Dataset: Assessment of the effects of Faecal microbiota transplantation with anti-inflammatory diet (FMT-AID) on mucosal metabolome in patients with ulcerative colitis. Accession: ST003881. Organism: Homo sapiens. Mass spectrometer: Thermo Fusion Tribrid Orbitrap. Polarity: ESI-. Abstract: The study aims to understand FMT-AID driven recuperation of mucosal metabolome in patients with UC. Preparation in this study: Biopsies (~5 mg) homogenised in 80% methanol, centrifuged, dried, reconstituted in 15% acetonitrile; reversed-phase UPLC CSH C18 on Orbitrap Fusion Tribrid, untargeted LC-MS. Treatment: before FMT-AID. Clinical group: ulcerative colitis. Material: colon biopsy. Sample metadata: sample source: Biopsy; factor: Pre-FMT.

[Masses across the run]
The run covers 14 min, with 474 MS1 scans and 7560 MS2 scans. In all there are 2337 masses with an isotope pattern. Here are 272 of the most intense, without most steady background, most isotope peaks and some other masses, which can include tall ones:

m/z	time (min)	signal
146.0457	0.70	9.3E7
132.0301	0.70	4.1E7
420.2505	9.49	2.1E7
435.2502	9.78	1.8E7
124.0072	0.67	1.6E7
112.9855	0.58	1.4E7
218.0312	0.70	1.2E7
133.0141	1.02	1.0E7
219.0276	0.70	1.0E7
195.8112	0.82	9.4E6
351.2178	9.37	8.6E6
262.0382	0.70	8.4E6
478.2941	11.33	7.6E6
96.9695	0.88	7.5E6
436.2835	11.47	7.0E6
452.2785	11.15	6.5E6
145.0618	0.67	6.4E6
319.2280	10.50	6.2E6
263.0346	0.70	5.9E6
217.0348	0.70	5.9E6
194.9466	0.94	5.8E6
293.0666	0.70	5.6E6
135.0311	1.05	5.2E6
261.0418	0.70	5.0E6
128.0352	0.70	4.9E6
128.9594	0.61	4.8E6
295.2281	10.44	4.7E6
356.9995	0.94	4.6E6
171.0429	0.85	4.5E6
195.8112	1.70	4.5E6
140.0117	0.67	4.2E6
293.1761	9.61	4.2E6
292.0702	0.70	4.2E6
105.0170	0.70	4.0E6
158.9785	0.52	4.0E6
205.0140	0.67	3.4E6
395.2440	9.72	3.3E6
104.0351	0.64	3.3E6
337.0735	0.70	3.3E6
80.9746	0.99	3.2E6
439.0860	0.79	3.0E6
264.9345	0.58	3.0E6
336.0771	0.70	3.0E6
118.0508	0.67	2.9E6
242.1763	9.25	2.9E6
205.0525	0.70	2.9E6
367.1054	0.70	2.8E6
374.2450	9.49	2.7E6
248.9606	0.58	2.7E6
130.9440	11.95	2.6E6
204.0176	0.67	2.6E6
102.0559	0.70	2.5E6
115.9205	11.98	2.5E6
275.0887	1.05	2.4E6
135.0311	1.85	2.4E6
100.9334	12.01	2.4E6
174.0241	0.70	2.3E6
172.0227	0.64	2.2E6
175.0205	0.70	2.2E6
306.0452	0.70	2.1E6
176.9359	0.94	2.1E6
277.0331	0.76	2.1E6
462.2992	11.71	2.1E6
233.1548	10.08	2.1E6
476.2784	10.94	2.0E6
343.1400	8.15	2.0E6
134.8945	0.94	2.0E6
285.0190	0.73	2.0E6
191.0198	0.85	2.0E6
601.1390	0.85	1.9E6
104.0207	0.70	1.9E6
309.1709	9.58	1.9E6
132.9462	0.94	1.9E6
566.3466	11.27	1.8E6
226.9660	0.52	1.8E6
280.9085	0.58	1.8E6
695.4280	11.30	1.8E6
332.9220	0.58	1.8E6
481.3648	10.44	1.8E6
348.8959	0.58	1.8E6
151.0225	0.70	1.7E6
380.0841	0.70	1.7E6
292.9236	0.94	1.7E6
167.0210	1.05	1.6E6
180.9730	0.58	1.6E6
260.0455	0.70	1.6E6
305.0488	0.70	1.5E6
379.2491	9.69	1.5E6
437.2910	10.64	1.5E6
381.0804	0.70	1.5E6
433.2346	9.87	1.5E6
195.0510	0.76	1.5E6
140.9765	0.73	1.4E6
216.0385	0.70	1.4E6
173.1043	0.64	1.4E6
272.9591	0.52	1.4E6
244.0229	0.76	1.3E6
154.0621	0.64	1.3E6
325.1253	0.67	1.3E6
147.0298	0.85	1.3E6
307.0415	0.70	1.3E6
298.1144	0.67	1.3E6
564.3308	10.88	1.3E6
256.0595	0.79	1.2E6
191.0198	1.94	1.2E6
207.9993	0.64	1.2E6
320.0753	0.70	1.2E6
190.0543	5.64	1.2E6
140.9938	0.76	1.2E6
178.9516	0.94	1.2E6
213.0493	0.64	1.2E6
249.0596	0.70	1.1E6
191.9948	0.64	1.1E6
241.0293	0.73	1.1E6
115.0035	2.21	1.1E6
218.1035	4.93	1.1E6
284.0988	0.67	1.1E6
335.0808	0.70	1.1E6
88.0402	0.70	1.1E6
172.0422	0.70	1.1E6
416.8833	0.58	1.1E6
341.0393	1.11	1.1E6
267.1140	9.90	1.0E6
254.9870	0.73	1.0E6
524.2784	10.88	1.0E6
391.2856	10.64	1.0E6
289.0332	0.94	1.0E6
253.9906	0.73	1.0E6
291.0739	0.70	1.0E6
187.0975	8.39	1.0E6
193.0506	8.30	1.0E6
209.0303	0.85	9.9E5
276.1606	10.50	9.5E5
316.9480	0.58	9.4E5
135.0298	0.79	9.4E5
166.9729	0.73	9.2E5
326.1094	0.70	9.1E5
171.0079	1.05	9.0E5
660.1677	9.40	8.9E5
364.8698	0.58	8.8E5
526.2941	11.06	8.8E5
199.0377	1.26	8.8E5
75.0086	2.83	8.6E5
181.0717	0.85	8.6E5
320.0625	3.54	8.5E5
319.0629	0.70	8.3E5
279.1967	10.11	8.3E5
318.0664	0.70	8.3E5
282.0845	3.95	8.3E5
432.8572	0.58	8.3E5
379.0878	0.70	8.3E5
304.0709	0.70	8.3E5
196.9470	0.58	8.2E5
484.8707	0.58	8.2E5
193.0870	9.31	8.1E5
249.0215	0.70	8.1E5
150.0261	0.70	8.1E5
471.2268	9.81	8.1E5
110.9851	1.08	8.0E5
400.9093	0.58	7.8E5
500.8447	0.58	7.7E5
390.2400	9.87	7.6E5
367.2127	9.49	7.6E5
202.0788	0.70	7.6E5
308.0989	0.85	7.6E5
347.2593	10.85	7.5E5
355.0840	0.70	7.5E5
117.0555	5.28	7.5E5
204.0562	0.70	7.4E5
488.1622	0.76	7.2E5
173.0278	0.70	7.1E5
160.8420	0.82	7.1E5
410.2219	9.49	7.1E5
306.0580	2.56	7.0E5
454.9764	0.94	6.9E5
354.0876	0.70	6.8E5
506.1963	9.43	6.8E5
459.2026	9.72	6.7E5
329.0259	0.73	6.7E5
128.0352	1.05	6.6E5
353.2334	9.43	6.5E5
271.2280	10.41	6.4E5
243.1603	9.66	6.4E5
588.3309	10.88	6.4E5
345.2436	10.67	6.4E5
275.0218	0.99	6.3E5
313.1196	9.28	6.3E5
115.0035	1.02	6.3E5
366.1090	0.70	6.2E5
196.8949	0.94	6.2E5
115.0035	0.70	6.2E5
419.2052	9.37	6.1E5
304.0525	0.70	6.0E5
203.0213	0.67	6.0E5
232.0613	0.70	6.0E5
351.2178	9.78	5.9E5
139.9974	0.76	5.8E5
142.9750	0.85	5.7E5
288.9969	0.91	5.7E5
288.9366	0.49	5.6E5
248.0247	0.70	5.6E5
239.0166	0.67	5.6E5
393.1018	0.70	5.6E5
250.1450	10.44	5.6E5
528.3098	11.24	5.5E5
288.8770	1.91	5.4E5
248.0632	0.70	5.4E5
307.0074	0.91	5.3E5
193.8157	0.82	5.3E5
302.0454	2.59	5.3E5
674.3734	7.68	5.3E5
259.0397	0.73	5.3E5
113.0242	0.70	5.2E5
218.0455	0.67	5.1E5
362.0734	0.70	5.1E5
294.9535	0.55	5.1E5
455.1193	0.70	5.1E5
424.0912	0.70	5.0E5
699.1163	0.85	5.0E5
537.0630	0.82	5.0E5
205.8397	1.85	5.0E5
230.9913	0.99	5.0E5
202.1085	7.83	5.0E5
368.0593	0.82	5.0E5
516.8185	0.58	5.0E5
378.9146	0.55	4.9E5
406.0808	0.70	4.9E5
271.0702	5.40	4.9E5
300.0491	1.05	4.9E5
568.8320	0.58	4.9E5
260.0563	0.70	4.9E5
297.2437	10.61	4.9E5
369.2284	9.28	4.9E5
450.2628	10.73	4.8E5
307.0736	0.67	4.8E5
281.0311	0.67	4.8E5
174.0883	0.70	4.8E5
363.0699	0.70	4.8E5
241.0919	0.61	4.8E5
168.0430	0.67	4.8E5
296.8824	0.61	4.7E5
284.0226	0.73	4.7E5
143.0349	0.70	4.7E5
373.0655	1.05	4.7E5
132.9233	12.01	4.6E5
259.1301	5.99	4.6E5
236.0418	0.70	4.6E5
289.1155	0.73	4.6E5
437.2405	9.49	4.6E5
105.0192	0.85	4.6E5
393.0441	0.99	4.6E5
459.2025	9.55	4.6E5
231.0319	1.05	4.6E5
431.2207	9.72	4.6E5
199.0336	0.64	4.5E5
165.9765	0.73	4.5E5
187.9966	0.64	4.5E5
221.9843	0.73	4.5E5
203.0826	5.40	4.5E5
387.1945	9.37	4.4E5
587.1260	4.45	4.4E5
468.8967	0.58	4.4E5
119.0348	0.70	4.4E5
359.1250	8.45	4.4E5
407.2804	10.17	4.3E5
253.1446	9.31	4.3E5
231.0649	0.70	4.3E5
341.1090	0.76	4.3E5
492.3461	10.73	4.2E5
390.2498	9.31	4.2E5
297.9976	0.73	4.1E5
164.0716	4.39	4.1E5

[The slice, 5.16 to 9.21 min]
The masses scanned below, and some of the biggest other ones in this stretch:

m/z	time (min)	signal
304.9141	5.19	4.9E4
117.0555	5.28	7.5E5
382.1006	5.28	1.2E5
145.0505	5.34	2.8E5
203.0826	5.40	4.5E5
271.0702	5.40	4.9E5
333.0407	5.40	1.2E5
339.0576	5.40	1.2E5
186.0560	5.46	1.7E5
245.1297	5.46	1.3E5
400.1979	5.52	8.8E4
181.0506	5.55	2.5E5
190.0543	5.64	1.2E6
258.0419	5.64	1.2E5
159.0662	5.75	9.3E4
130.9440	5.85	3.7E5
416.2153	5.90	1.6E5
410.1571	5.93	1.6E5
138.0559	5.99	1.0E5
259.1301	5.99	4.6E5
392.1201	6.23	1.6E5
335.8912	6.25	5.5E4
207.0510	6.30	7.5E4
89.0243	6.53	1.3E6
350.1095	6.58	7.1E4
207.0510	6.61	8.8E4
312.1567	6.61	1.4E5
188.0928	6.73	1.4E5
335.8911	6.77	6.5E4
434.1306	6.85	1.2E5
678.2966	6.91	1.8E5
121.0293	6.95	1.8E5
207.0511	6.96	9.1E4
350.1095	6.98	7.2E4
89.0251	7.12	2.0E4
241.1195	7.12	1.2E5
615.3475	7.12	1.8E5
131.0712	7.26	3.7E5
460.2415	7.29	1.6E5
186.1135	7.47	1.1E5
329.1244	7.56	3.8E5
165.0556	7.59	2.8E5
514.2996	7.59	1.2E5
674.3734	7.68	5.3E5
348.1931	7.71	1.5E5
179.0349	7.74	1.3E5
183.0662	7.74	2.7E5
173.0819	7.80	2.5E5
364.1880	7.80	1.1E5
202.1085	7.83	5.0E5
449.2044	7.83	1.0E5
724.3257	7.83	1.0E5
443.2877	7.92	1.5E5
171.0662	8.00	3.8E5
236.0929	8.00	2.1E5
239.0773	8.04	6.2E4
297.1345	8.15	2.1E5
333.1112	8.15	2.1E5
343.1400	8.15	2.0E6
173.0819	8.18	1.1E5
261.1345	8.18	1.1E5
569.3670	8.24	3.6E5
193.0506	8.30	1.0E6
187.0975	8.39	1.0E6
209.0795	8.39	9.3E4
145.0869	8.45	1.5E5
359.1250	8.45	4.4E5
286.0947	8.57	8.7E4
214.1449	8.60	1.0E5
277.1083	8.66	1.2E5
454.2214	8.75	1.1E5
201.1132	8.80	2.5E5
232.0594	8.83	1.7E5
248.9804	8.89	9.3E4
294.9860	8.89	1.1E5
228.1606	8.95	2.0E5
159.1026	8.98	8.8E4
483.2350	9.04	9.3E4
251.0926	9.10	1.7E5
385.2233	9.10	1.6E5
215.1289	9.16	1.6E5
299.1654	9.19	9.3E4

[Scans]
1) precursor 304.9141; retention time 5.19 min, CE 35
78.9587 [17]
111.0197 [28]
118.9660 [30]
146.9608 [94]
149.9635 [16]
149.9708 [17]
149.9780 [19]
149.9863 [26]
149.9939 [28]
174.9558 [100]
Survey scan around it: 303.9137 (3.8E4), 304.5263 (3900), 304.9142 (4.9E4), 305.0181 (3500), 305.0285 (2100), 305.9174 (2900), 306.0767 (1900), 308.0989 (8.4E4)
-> Reads as inorganic or metal-containing ion. Confidence 0.80.

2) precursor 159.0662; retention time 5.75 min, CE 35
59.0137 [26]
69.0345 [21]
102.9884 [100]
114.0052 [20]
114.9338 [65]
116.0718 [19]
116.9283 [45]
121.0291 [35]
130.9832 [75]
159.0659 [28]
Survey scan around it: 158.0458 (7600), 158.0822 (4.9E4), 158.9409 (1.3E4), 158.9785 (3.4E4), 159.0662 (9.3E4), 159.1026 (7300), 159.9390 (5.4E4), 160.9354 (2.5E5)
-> Composition C7H11O4-; not identified further. A better scan would help confirm this. Some main peaks are unassigned, so the spectrum may be mixed.

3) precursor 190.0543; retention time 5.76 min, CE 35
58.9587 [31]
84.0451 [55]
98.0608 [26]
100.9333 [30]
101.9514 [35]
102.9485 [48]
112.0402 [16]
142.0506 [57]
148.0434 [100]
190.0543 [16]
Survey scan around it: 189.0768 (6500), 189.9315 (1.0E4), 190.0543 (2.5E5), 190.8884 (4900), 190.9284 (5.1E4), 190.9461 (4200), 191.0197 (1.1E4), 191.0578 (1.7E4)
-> Likely N-acetyl-dl-methionine, CSCCC(NC(C)=O)C(=O)O (C7H13NO3S, [M-H]-). Confidence 0.83.
Assigned peaks:
  m/z 84.0451 C4H6NO-
  m/z 98.0608 C5H8NO- (C2H4O2S lost)
  m/z 112.0402 C5H6NO2- (C2H6OS lost)
  m/z 142.0506 C6H8NO3- (CH4S lost)
  m/z 148.0434 C5H10NO2S- (C2H2O lost)
  m/z 190.0543 precursor
Structure candidates for C7H13NO3S [M-H]-, most likely first:
  N-acetyl-dl-methionine, CSCCC(NC(C)=O)C(=O)O (83%)
  4-acetamido-4-methylsulfanylbutanoic acid, CSC(CCC(=O)O)NC(C)=O (3%)
  other (14%)

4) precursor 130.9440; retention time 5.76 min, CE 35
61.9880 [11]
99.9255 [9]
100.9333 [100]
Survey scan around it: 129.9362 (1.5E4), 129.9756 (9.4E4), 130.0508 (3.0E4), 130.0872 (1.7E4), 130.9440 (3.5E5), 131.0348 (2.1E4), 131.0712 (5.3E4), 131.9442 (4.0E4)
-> Reads as inorganic or metal-containing ion. Confidence 0.80.

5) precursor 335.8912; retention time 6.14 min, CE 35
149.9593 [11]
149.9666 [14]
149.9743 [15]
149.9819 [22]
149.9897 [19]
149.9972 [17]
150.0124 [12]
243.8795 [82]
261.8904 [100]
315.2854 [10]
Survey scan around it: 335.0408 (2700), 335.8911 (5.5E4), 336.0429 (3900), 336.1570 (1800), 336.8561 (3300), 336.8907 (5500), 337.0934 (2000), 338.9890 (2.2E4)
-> Reads as inorganic or metal-containing ion. Confidence 0.80.

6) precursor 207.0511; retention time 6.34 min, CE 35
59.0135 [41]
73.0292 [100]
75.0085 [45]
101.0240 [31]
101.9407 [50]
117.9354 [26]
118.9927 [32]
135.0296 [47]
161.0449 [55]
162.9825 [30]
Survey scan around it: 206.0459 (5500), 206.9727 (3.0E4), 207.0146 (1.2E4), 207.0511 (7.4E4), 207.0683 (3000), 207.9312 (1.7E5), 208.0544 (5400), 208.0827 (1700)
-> Composition C7H11O7-; not identified further. Confidence 0.99.
Assigned peaks:
  m/z 59.0135 C2H3O2-
  m/z 73.0292 C3H5O2-
  m/z 75.0085 C2H3O3-
  m/z 101.0240 C4H5O3-
  m/z 135.0296 C4H7O5- (C3H4O2 lost)
  m/z 161.0449 C6H9O5- (CH2O2 lost)

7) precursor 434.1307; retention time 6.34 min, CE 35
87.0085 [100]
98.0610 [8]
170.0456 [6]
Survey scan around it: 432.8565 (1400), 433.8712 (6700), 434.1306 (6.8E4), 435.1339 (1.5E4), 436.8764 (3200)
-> Best ion formula, uncertain: C17H24NO12-. Confidence 0.72.
Assigned peaks:
  m/z 87.0085 C3H3O3-
  m/z 98.0610 C5H8NO-
  m/z 170.0456 C7H8NO4-
Structure candidates for C17H25NO12 [M-H]-, most likely first:
  CC(=O)NC1C(O)CC(O)(C(=O)O)OC1C(OC(C)=O)C(COC(C)=O)OC(C)=O (33%)
  other (67%)

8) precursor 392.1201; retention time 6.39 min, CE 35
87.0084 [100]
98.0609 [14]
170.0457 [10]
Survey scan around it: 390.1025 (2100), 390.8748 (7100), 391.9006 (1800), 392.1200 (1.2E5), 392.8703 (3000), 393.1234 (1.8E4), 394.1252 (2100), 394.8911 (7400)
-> Ion C15H22NO11-, likely [M-H]- of C15H23NO11; structure open. Confidence 0.92. Likely class: Organooxygen compounds.
Assigned peaks:
  m/z 87.0084 C3H3O3-
  m/z 98.0609 C5H8NO-
  m/z 170.0457 C7H8NO4-
Structure candidates for C15H23NO11 [M-H]-, most likely first:
  CC(=O)NC1C(O)CC(O)(C(=O)O)OC1C(O)C(COC(C)=O)OC(C)=O (18%)
  CC(=O)NC1C(O)CC(O)(C(=O)O)OC1C(OC(C)=O)C(O)COC(C)=O (12%)
  CC(=O)NC(C(O)CC(=O)C(=O)O)C(O)C(OC(C)=O)C(O)COC(C)=O (3%)
  other (67%)

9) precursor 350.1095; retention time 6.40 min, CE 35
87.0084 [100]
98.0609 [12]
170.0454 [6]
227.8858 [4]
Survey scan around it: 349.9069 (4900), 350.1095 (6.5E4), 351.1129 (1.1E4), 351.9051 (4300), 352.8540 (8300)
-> Ion C13H20NO10-, likely [M-H]- of C13H21NO10; structure open. Confidence 0.93.
Assigned peaks:
  m/z 87.0084 C3H3O3-
  m/z 98.0609 C5H8NO-
  m/z 170.0454 C7H8NO4-
Structure candidates for C13H21NO10 [M-H]-, most likely first:
  N-Acetyl-9-O-acetylneuraminic acid, CC(=O)NC1C(O)CC(O)(C(=O)O)OC1C(O)C(O)COC(C)=O (49%)
  7-O-Acetyl-N-acetylneuraminic acid, CC(=O)NC1C(O)CC(O)(C(=O)O)OC1C(OC(C)=O)C(O)CO (11%)
  CC(=O)NC1C(OC(C)=O)CC(O)(C(=O)O)OC1C(O)C(O)CO (6%)
  CC(=O)NC1C(O)CC(O)(C(=O)O)OC1C(O)C(CO)OC(C)=O (4%)
  other (30%)

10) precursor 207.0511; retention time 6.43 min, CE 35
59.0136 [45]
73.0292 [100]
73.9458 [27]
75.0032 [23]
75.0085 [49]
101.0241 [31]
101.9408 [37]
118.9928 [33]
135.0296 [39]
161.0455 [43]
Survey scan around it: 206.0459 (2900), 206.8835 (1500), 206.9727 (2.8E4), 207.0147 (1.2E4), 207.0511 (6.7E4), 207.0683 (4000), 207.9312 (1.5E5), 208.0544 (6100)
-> Composition C7H11O7-; not identified further. Confidence 1.00.
Assigned peaks:
  m/z 59.0136 C2H3O2-
  m/z 73.0292 C3H5O2-
  m/z 75.0085 C2H3O3-
  m/z 101.0241 C4H5O3-
  m/z 135.0296 C4H7O5- (C3H4O2 lost)
  m/z 161.0455 C6H9O5- (CH2O2 lost)

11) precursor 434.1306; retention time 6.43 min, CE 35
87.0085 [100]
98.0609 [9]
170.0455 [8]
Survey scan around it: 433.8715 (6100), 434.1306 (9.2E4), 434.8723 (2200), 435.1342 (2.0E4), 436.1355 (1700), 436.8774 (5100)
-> Best ion formula, uncertain: C17H24NO12-. Confidence 0.72.
Assigned peaks:
  m/z 87.0085 C3H3O3-
  m/z 98.0609 C5H8NO-
  m/z 170.0455 C7H8NO4-
Structure candidates for C17H25NO12 [M-H]-, most likely first:
  CC(=O)NC1C(O)CC(O)(C(=O)O)OC1C(OC(C)=O)C(COC(C)=O)OC(C)=O (33%)
  other (67%)

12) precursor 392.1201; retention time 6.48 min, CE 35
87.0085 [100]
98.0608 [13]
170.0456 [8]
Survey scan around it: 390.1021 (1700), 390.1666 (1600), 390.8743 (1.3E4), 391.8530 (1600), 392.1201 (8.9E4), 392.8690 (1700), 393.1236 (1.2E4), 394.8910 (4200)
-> Ion C15H22NO11-, likely [M-H]- of C15H23NO11; structure open. Confidence 0.91.
Assigned peaks:
  m/z 87.0085 C3H3O3-
  m/z 98.0608 C5H8NO-
  m/z 170.0456 C7H8NO4-
Structure candidates for C15H23NO11 [M-H]-, most likely first:
  CC(=O)NC1C(O)CC(O)(C(=O)O)OC1C(O)C(COC(C)=O)OC(C)=O (18%)
  CC(=O)NC1C(O)CC(O)(C(=O)O)OC1C(OC(C)=O)C(O)COC(C)=O (12%)
  CC(=O)NC(C(O)CC(=O)C(=O)O)C(O)C(OC(C)=O)C(O)COC(C)=O (3%)
  other (67%)

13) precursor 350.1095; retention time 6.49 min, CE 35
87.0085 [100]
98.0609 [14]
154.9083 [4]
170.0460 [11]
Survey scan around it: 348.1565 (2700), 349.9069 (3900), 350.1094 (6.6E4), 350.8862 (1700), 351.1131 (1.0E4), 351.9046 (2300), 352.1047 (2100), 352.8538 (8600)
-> Ion C13H20NO10-, likely [M-H]- of C13H21NO10; structure open. Confidence 0.95.
Assigned peaks:
  m/z 87.0085 C3H3O3-
  m/z 98.0609 C5H8NO-
  m/z 170.0460 C7H8NO4-
Structure candidates for C13H21NO10 [M-H]-, most likely first:
  N-Acetyl-9-O-acetylneuraminic acid, CC(=O)NC1C(O)CC(O)(C(=O)O)OC1C(O)C(O)COC(C)=O (47%)
  7-O-Acetyl-N-acetylneuraminic acid, CC(=O)NC1C(O)CC(O)(C(=O)O)OC1C(OC(C)=O)C(O)CO (10%)
  CC(=O)NC(C(O)CC(=O)C(=O)O)C(O)C(O)C(O)COC(C)=O (5%)
  CC(=O)NC1C(O)CC(O)(C(=O)O)OC1C(O)C(CO)OC(C)=O (4%)
  CC(=O)NC1C(OC(C)=O)CC(O)(C(=O)O)OC1C(O)C(O)CO (3%)
  other (31%)

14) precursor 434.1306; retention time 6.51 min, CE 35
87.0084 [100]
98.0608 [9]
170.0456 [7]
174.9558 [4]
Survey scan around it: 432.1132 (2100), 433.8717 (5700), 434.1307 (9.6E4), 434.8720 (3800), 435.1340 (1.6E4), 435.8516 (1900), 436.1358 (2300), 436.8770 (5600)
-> Best ion formula, uncertain: C17H24NO12-. Confidence 0.72.
Assigned peaks:
  m/z 87.0084 C3H3O3-
  m/z 98.0608 C5H8NO-
  m/z 170.0456 C7H8NO4-
Structure candidates for C17H25NO12 [M-H]-, most likely first:
  CC(=O)NC1C(O)CC(O)(C(=O)O)OC1C(OC(C)=O)C(COC(C)=O)OC(C)=O (33%)
  other (67%)

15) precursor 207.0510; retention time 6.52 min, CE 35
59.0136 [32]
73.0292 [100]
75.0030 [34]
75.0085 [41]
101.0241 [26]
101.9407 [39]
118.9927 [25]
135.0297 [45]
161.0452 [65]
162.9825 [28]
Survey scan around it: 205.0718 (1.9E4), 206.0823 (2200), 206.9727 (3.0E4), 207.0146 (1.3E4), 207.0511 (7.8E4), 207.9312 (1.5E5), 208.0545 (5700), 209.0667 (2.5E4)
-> Composition C7H11O7-; not identified further. Confidence 0.99.
Assigned peaks:
  m/z 59.0136 C2H3O2-
  m/z 73.0292 C3H5O2-
  m/z 75.0085 C2H3O3-
  m/z 101.0241 C4H5O3-
  m/z 135.0297 C4H7O5- (C3H4O2 lost)
  m/z 161.0452 C6H9O5- (CH2O2 lost)

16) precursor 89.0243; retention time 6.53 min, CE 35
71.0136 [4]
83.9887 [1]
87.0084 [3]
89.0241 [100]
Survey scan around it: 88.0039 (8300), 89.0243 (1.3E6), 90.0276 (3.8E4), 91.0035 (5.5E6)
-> Ion C3H5O3-, likely [M-H]- of C3H6O3; structure open. Confidence 0.96.
Assigned peaks:
  m/z 71.0136 C3H3O2- (H2O lost)
  m/z 89.0241 precursor

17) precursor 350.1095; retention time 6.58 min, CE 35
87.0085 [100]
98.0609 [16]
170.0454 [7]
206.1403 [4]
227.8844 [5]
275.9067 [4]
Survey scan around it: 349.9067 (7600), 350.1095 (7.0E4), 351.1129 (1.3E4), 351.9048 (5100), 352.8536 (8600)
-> Ion C13H20NO10-, likely [M-H]- of C13H21NO10; structure open. Confidence 0.94. Likely class: Organooxygen compounds.
Assigned peaks:
  m/z 87.0085 C3H3O3-
  m/z 98.0609 C5H8NO-
  m/z 170.0454 C7H8NO4-
Structure candidates for C13H21NO10 [M-H]-, most likely first:
  N-Acetyl-9-O-acetylneuraminic acid, CC(=O)NC1C(O)CC(O)(C(=O)O)OC1C(O)C(O)COC(C)=O (49%)
  7-O-Acetyl-N-acetylneuraminic acid, CC(=O)NC1C(O)CC(O)(C(=O)O)OC1C(OC(C)=O)C(O)CO (11%)
  CC(=O)NC1C(OC(C)=O)CC(O)(C(=O)O)OC1C(O)C(O)CO (6%)
  CC(=O)NC1C(O)CC(O)(C(=O)O)OC1C(O)C(CO)OC(C)=O (4%)
  other (30%)

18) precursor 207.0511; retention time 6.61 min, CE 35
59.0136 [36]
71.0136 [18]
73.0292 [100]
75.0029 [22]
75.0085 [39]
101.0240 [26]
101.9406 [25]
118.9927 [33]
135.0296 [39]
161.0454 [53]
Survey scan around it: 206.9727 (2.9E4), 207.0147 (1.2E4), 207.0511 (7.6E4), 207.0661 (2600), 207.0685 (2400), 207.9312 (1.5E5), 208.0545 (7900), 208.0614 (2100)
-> Composition C7H11O7-; not identified further. Confidence 0.99.
Assigned peaks:
  m/z 59.0136 C2H3O2-
  m/z 71.0136 C3H3O2-
  m/z 73.0292 C3H5O2-
  m/z 75.0085 C2H3O3-
  m/z 101.0240 C4H5O3-
  m/z 135.0296 C4H7O5- (C3H4O2 lost)
  m/z 161.0454 C6H9O5- (CH2O2 lost)

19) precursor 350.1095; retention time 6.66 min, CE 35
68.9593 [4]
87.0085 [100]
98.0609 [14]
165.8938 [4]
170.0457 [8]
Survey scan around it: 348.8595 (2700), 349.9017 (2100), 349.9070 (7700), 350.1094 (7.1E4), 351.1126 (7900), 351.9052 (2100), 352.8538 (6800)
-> Ion C13H20NO10-, likely [M-H]- of C13H21NO10; structure open. Confidence 0.95.
Assigned peaks:
  m/z 87.0085 C3H3O3-
  m/z 98.0609 C5H8NO-
  m/z 170.0457 C7H8NO4-
Structure candidates for C13H21NO10 [M-H]-, most likely first:
  N-Acetyl-9-O-acetylneuraminic acid, CC(=O)NC1C(O)CC(O)(C(=O)O)OC1C(O)C(O)COC(C)=O (47%)
  7-O-Acetyl-N-acetylneuraminic acid, CC(=O)NC1C(O)CC(O)(C(=O)O)OC1C(OC(C)=O)C(O)CO (10%)
  CC(=O)NC(C(O)CC(=O)C(=O)O)C(O)C(O)C(O)COC(C)=O (5%)
  CC(=O)NC1C(O)CC(O)(C(=O)O)OC1C(O)C(CO)OC(C)=O (4%)
  CC(=O)NC1C(OC(C)=O)CC(O)(C(=O)O)OC1C(O)C(O)CO (3%)
  other (31%)

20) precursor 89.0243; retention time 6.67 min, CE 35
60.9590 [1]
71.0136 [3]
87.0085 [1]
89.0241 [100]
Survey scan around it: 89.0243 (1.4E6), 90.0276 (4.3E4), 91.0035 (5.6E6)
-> Composition C3H5O3-; not identified further. Confidence 0.92.
Assigned peaks:
  m/z 71.0136 C3H3O2- (H2O lost)
  m/z 89.0241 precursor
Structure candidates for C3H6O3 [M-H]-, most likely first:
  Dihydroxyacetone, O=C(CO)CO (30%)
  1,1-dihydroxypropan-2-one, CC(=O)C(O)O (5%)
  Lactic acid, CC(O)C(=O)O (3%)
  other (62%)

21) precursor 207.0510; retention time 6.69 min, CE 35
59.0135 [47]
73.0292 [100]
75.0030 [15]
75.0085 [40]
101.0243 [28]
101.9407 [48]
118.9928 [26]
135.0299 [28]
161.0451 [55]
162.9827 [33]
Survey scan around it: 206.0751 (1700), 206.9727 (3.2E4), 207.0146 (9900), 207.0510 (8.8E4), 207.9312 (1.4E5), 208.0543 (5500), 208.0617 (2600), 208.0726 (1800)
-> Composition C7H11O7-; not identified further. Confidence 0.99.
Assigned peaks:
  m/z 59.0135 C2H3O2-
  m/z 73.0292 C3H5O2-
  m/z 75.0085 C2H3O3-
  m/z 101.0243 C4H5O3-
  m/z 135.0299 C4H7O5- (C3H4O2 lost)
  m/z 161.0451 C6H9O5- (CH2O2 lost)

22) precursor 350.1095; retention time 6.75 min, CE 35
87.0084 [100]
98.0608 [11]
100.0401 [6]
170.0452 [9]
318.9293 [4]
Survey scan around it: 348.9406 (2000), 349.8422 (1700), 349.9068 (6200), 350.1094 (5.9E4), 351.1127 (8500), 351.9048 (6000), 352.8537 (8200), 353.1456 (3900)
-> Ion C13H20NO10-, likely [M-H]- of C13H21NO10; structure open. Confidence 0.94.
Assigned peaks:
  m/z 87.0084 C3H3O3-
  m/z 98.0608 C5H8NO-
  m/z 100.0401 C4H6NO2-
  m/z 170.0452 C7H8NO4-
Structure candidates for C13H21NO10 [M-H]-, most likely first:
  N-Acetyl-9-O-acetylneuraminic acid, CC(=O)NC1C(O)CC(O)(C(=O)O)OC1C(O)C(O)COC(C)=O (47%)
  7-O-Acetyl-N-acetylneuraminic acid, CC(=O)NC1C(O)CC(O)(C(=O)O)OC1C(OC(C)=O)C(O)CO (10%)
  CC(=O)NC(C(O)CC(=O)C(=O)O)C(O)C(O)C(O)COC(C)=O (5%)
  CC(=O)NC1C(O)CC(O)(C(=O)O)OC1C(O)C(CO)OC(C)=O (4%)
  CC(=O)NC1C(OC(C)=O)CC(O)(C(=O)O)OC1C(O)C(O)CO (3%)
  other (31%)

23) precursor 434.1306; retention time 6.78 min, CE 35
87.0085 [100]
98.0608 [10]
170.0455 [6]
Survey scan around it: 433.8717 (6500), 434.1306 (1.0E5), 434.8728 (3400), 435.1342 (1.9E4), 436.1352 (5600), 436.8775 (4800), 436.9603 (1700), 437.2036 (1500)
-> Best ion formula, uncertain: C17H24NO12-. Confidence 0.72.
Assigned peaks:
  m/z 87.0085 C3H3O3-
  m/z 98.0608 C5H8NO-
  m/z 170.0455 C7H8NO4-

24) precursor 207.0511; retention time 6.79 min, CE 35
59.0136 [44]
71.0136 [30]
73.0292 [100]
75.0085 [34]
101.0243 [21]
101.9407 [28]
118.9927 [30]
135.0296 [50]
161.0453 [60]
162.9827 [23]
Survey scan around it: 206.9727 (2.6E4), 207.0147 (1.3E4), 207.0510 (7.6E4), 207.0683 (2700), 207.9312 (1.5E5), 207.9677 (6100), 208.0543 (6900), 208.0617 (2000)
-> Composition C7H11O7-; not identified further. Confidence 1.00.
Assigned peaks:
  m/z 59.0136 C2H3O2-
  m/z 71.0136 C3H3O2-
  m/z 73.0292 C3H5O2-
  m/z 75.0085 C2H3O3-
  m/z 101.0243 C4H5O3-
  m/z 135.0296 C4H7O5- (C3H4O2 lost)
  m/z 161.0453 C6H9O5- (CH2O2 lost)

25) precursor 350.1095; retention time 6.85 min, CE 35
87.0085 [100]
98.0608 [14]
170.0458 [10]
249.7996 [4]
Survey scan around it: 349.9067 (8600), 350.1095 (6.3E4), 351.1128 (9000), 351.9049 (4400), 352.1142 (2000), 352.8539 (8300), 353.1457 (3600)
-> Ion C13H20NO10-, likely [M-H]- of C13H21NO10; structure open. Confidence 0.94.
Assigned peaks:
  m/z 87.0085 C3H3O3-
  m/z 98.0608 C5H8NO-
  m/z 170.0458 C7H8NO4-
Structure candidates for C13H21NO10 [M-H]-, most likely first:
  N-Acetyl-9-O-acetylneuraminic acid, CC(=O)NC1C(O)CC(O)(C(=O)O)OC1C(O)C(O)COC(C)=O (47%)
  7-O-Acetyl-N-acetylneuraminic acid, CC(=O)NC1C(O)CC(O)(C(=O)O)OC1C(OC(C)=O)C(O)CO (10%)
  CC(=O)NC(C(O)CC(=O)C(=O)O)C(O)C(O)C(O)COC(C)=O (5%)
  CC(=O)NC1C(O)CC(O)(C(=O)O)OC1C(O)C(CO)OC(C)=O (4%)
  CC(=O)NC1C(OC(C)=O)CC(O)(C(=O)O)OC1C(O)C(O)CO (3%)
  other (31%)

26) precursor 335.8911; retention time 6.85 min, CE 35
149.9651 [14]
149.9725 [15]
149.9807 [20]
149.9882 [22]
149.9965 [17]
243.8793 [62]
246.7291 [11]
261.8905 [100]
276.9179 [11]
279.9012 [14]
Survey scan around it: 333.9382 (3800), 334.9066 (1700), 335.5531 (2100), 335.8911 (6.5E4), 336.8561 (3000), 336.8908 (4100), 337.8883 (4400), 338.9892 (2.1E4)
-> Reads as inorganic or metal-containing ion. Confidence 0.80.

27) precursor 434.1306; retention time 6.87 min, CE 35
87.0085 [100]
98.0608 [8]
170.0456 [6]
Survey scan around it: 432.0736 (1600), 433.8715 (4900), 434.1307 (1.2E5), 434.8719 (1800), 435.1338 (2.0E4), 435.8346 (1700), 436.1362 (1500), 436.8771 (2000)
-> Best ion formula, uncertain: C17H24NO12-. Confidence 0.72.
Assigned peaks:
  m/z 87.0085 C3H3O3-
  m/z 98.0608 C5H8NO-
  m/z 170.0456 C7H8NO4-
Structure candidates for C17H25NO12 [M-H]-, most likely first:
  CC(=O)NC1C(O)CC(O)(C(=O)O)OC1C(OC(C)=O)C(COC(C)=O)OC(C)=O (33%)
  other (67%)

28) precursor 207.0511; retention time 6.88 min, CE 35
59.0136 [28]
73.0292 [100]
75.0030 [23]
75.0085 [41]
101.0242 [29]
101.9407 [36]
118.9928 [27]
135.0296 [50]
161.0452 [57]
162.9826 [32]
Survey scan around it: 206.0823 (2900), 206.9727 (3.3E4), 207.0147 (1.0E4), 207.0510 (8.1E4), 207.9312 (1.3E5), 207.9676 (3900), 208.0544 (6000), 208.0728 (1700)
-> Composition C7H11O7-; not identified further. Confidence 0.99.
Assigned peaks:
  m/z 59.0136 C2H3O2-
  m/z 73.0292 C3H5O2-
  m/z 75.0085 C2H3O3-
  m/z 101.0242 C4H5O3-
  m/z 135.0296 C4H7O5- (C3H4O2 lost)
  m/z 161.0452 C6H9O5- (CH2O2 lost)

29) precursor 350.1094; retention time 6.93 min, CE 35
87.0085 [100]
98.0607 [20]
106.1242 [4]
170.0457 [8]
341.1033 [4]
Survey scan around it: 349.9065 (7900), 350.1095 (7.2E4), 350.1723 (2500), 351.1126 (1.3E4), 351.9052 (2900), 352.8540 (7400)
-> Ion C13H20NO10-, likely [M-H]- of C13H21NO10; structure open. Confidence 0.94.
Assigned peaks:
  m/z 87.0085 C3H3O3-
  m/z 98.0607 C5H8NO-
  m/z 170.0457 C7H8NO4-
Structure candidates for C13H21NO10 [M-H]-, most likely first:
  N-Acetyl-9-O-acetylneuraminic acid, CC(=O)NC1C(O)CC(O)(C(=O)O)OC1C(O)C(O)COC(C)=O (47%)
  7-O-Acetyl-N-acetylneuraminic acid, CC(=O)NC1C(O)CC(O)(C(=O)O)OC1C(OC(C)=O)C(O)CO (10%)
  CC(=O)NC(C(O)CC(=O)C(=O)O)C(O)C(O)C(O)COC(C)=O (5%)
  CC(=O)NC1C(O)CC(O)(C(=O)O)OC1C(O)C(CO)OC(C)=O (4%)
  CC(=O)NC1C(OC(C)=O)CC(O)(C(=O)O)OC1C(O)C(O)CO (3%)
  other (31%)

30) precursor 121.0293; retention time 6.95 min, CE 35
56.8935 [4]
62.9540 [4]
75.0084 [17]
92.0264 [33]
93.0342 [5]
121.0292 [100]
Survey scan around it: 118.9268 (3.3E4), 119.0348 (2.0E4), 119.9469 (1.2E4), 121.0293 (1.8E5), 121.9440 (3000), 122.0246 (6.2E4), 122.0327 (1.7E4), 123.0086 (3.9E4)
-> Composition C7H5O2-; not identified further. Confidence 1.00.
Assigned peaks:
  m/z 92.0264 C6H4O-•
  m/z 93.0342 C6H5O- (CO lost)
  m/z 121.0292 precursor

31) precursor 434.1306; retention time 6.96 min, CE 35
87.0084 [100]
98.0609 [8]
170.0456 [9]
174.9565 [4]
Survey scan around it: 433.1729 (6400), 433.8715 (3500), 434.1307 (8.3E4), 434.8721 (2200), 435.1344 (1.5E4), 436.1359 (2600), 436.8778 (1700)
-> Best ion formula, uncertain: C17H24NO12-. Confidence 0.72.
Assigned peaks:
  m/z 87.0084 C3H3O3-
  m/z 98.0609 C5H8NO-
  m/z 170.0456 C7H8NO4-
Structure candidates for C17H25NO12 [M-H]-, most likely first:
  CC(=O)NC1C(O)CC(O)(C(=O)O)OC1C(OC(C)=O)C(COC(C)=O)OC(C)=O (33%)
  other (67%)

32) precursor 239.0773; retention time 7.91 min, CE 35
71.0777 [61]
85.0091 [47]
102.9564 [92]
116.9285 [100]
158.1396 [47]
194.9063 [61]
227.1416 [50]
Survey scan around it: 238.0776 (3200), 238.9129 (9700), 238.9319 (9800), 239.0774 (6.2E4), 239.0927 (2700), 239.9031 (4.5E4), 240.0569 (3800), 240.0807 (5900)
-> Best ion formula, uncertain: C8H15O8-. A better scan would help confirm this. Some main peaks are unassigned, so the spectrum may be mixed.

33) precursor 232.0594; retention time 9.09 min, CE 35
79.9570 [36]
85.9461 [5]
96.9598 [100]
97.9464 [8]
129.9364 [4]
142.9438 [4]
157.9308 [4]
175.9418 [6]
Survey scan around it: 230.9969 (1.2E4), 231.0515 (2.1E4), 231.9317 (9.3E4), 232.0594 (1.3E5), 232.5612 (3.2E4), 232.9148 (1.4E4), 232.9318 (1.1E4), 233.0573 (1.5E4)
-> Reads as inorganic or metal-containing ion. Confidence 0.80. The spectrum may be mixed.

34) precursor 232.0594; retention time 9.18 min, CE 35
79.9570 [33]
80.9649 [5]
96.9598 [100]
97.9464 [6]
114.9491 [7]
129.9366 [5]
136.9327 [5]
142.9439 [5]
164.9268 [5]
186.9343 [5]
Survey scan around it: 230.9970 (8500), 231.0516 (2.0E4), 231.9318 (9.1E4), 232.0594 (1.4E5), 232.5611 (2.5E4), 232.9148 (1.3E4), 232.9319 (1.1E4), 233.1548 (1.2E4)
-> Reads as inorganic or metal-containing ion. Confidence 0.80.

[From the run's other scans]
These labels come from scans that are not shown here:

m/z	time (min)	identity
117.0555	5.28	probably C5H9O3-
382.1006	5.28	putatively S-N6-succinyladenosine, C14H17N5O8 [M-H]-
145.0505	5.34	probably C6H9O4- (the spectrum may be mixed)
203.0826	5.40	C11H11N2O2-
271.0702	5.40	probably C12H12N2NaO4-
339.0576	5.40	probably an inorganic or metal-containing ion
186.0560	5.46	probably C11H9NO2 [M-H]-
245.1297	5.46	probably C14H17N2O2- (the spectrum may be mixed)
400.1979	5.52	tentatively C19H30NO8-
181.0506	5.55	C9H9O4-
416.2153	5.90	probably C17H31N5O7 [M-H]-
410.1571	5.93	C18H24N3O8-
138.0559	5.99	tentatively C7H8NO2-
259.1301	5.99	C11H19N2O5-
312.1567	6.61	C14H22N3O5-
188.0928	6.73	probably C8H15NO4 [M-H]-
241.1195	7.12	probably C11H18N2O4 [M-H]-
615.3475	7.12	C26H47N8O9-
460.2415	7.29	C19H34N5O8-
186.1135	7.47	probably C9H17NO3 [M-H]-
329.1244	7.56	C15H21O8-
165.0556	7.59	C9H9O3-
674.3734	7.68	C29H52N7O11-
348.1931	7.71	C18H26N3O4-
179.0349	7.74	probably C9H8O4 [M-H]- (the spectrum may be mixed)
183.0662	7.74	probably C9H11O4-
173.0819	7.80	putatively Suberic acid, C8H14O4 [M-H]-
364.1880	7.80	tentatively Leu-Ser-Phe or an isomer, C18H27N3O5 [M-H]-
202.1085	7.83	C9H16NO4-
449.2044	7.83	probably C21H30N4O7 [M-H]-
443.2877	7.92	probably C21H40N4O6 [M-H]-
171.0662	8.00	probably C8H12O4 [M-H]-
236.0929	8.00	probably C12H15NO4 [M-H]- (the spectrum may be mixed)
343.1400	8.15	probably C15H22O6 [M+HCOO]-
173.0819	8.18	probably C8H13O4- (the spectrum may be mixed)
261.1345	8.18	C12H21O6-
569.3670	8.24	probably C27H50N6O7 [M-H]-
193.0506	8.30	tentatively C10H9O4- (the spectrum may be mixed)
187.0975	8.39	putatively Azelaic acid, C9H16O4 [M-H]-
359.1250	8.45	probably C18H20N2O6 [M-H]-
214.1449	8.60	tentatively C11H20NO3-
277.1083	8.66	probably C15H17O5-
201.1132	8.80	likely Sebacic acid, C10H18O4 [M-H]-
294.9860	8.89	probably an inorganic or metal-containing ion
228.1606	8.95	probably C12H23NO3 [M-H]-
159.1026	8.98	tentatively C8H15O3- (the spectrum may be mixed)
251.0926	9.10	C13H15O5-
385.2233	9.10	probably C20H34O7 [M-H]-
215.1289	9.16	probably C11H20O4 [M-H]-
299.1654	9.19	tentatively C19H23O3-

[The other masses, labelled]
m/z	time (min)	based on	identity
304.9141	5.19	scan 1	probably an inorganic or metal-containing ion
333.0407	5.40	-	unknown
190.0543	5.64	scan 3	likely N-acetyl-dl-methionine, C7H13NO3S [M-H]-
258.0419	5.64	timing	probably [M-H+HCOONa]- of the molecule that gives 190.0543 (likely N-acetyl-dl-methionine)
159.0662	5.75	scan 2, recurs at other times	probably C7H11O4- (the spectrum may be mixed) (perhaps background, or a peak's tail)
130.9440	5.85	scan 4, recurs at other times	probably an inorganic or metal-containing ion (perhaps background, or a peak's tail)
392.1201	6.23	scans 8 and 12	probably C15H23NO11 [M-H]-
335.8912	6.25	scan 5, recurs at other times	probably an inorganic or metal-containing ion (perhaps background, or a peak's tail)
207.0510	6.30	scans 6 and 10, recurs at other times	C7H11O7- (perhaps background, or a peak's tail)
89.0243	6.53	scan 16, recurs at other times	probably C3H6O3 [M-H]- (perhaps background, or a peak's tail)
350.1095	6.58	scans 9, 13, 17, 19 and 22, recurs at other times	probably C13H21NO10 [M-H]- (perhaps background, or a peak's tail)
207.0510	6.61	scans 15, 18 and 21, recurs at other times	C7H11O7- (perhaps background, or a peak's tail)
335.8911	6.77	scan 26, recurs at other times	probably an inorganic or metal-containing ion (perhaps background, or a peak's tail)
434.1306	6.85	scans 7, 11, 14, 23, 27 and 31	tentatively C17H24NO12-
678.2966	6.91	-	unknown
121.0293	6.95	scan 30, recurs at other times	C7H5O2- (perhaps background, or a peak's tail)
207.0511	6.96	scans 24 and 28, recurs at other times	C7H11O7- (perhaps background, or a peak's tail)
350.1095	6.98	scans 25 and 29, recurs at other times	probably C13H21NO10 [M-H]- (perhaps background, or a peak's tail)
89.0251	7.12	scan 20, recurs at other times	C3H5O3- (perhaps background, or a peak's tail)
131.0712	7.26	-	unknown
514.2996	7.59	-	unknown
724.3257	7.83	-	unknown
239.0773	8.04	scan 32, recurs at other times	tentatively C8H15O8- (the spectrum may be mixed) (perhaps background, or a peak's tail)
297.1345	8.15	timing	probably [M-H]- of the molecule that gives 343.1400 (C15H22O6)
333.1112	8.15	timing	probably [M+Cl]- of the molecule that gives 343.1400 (C15H22O6)
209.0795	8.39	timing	probably [M+Na-2H]- of the molecule that gives 187.0975 (putatively Azelaic acid)
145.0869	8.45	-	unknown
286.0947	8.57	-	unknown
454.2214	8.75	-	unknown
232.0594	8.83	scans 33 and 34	probably an inorganic or metal-containing ion
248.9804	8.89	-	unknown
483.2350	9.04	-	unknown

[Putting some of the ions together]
- At 5.64 min, 2 masses probably come from one molecule, likely N-acetyl-dl-methionine (C7H13NO3S): 190.0543 [M-H]- and 258.0419 [M-H+HCOONa]-.
- At 8.15 min, 3 masses probably come from one molecule, C15H22O6: 343.1400 [M+HCOO]-, 297.1345 [M-H]- and 333.1112 [M+Cl]-.
- At 8.39 min, 2 masses probably come from one molecule, putatively Azelaic acid (C9H16O4): 187.0975 [M-H]- and 209.0795 [M+Na-2H]-.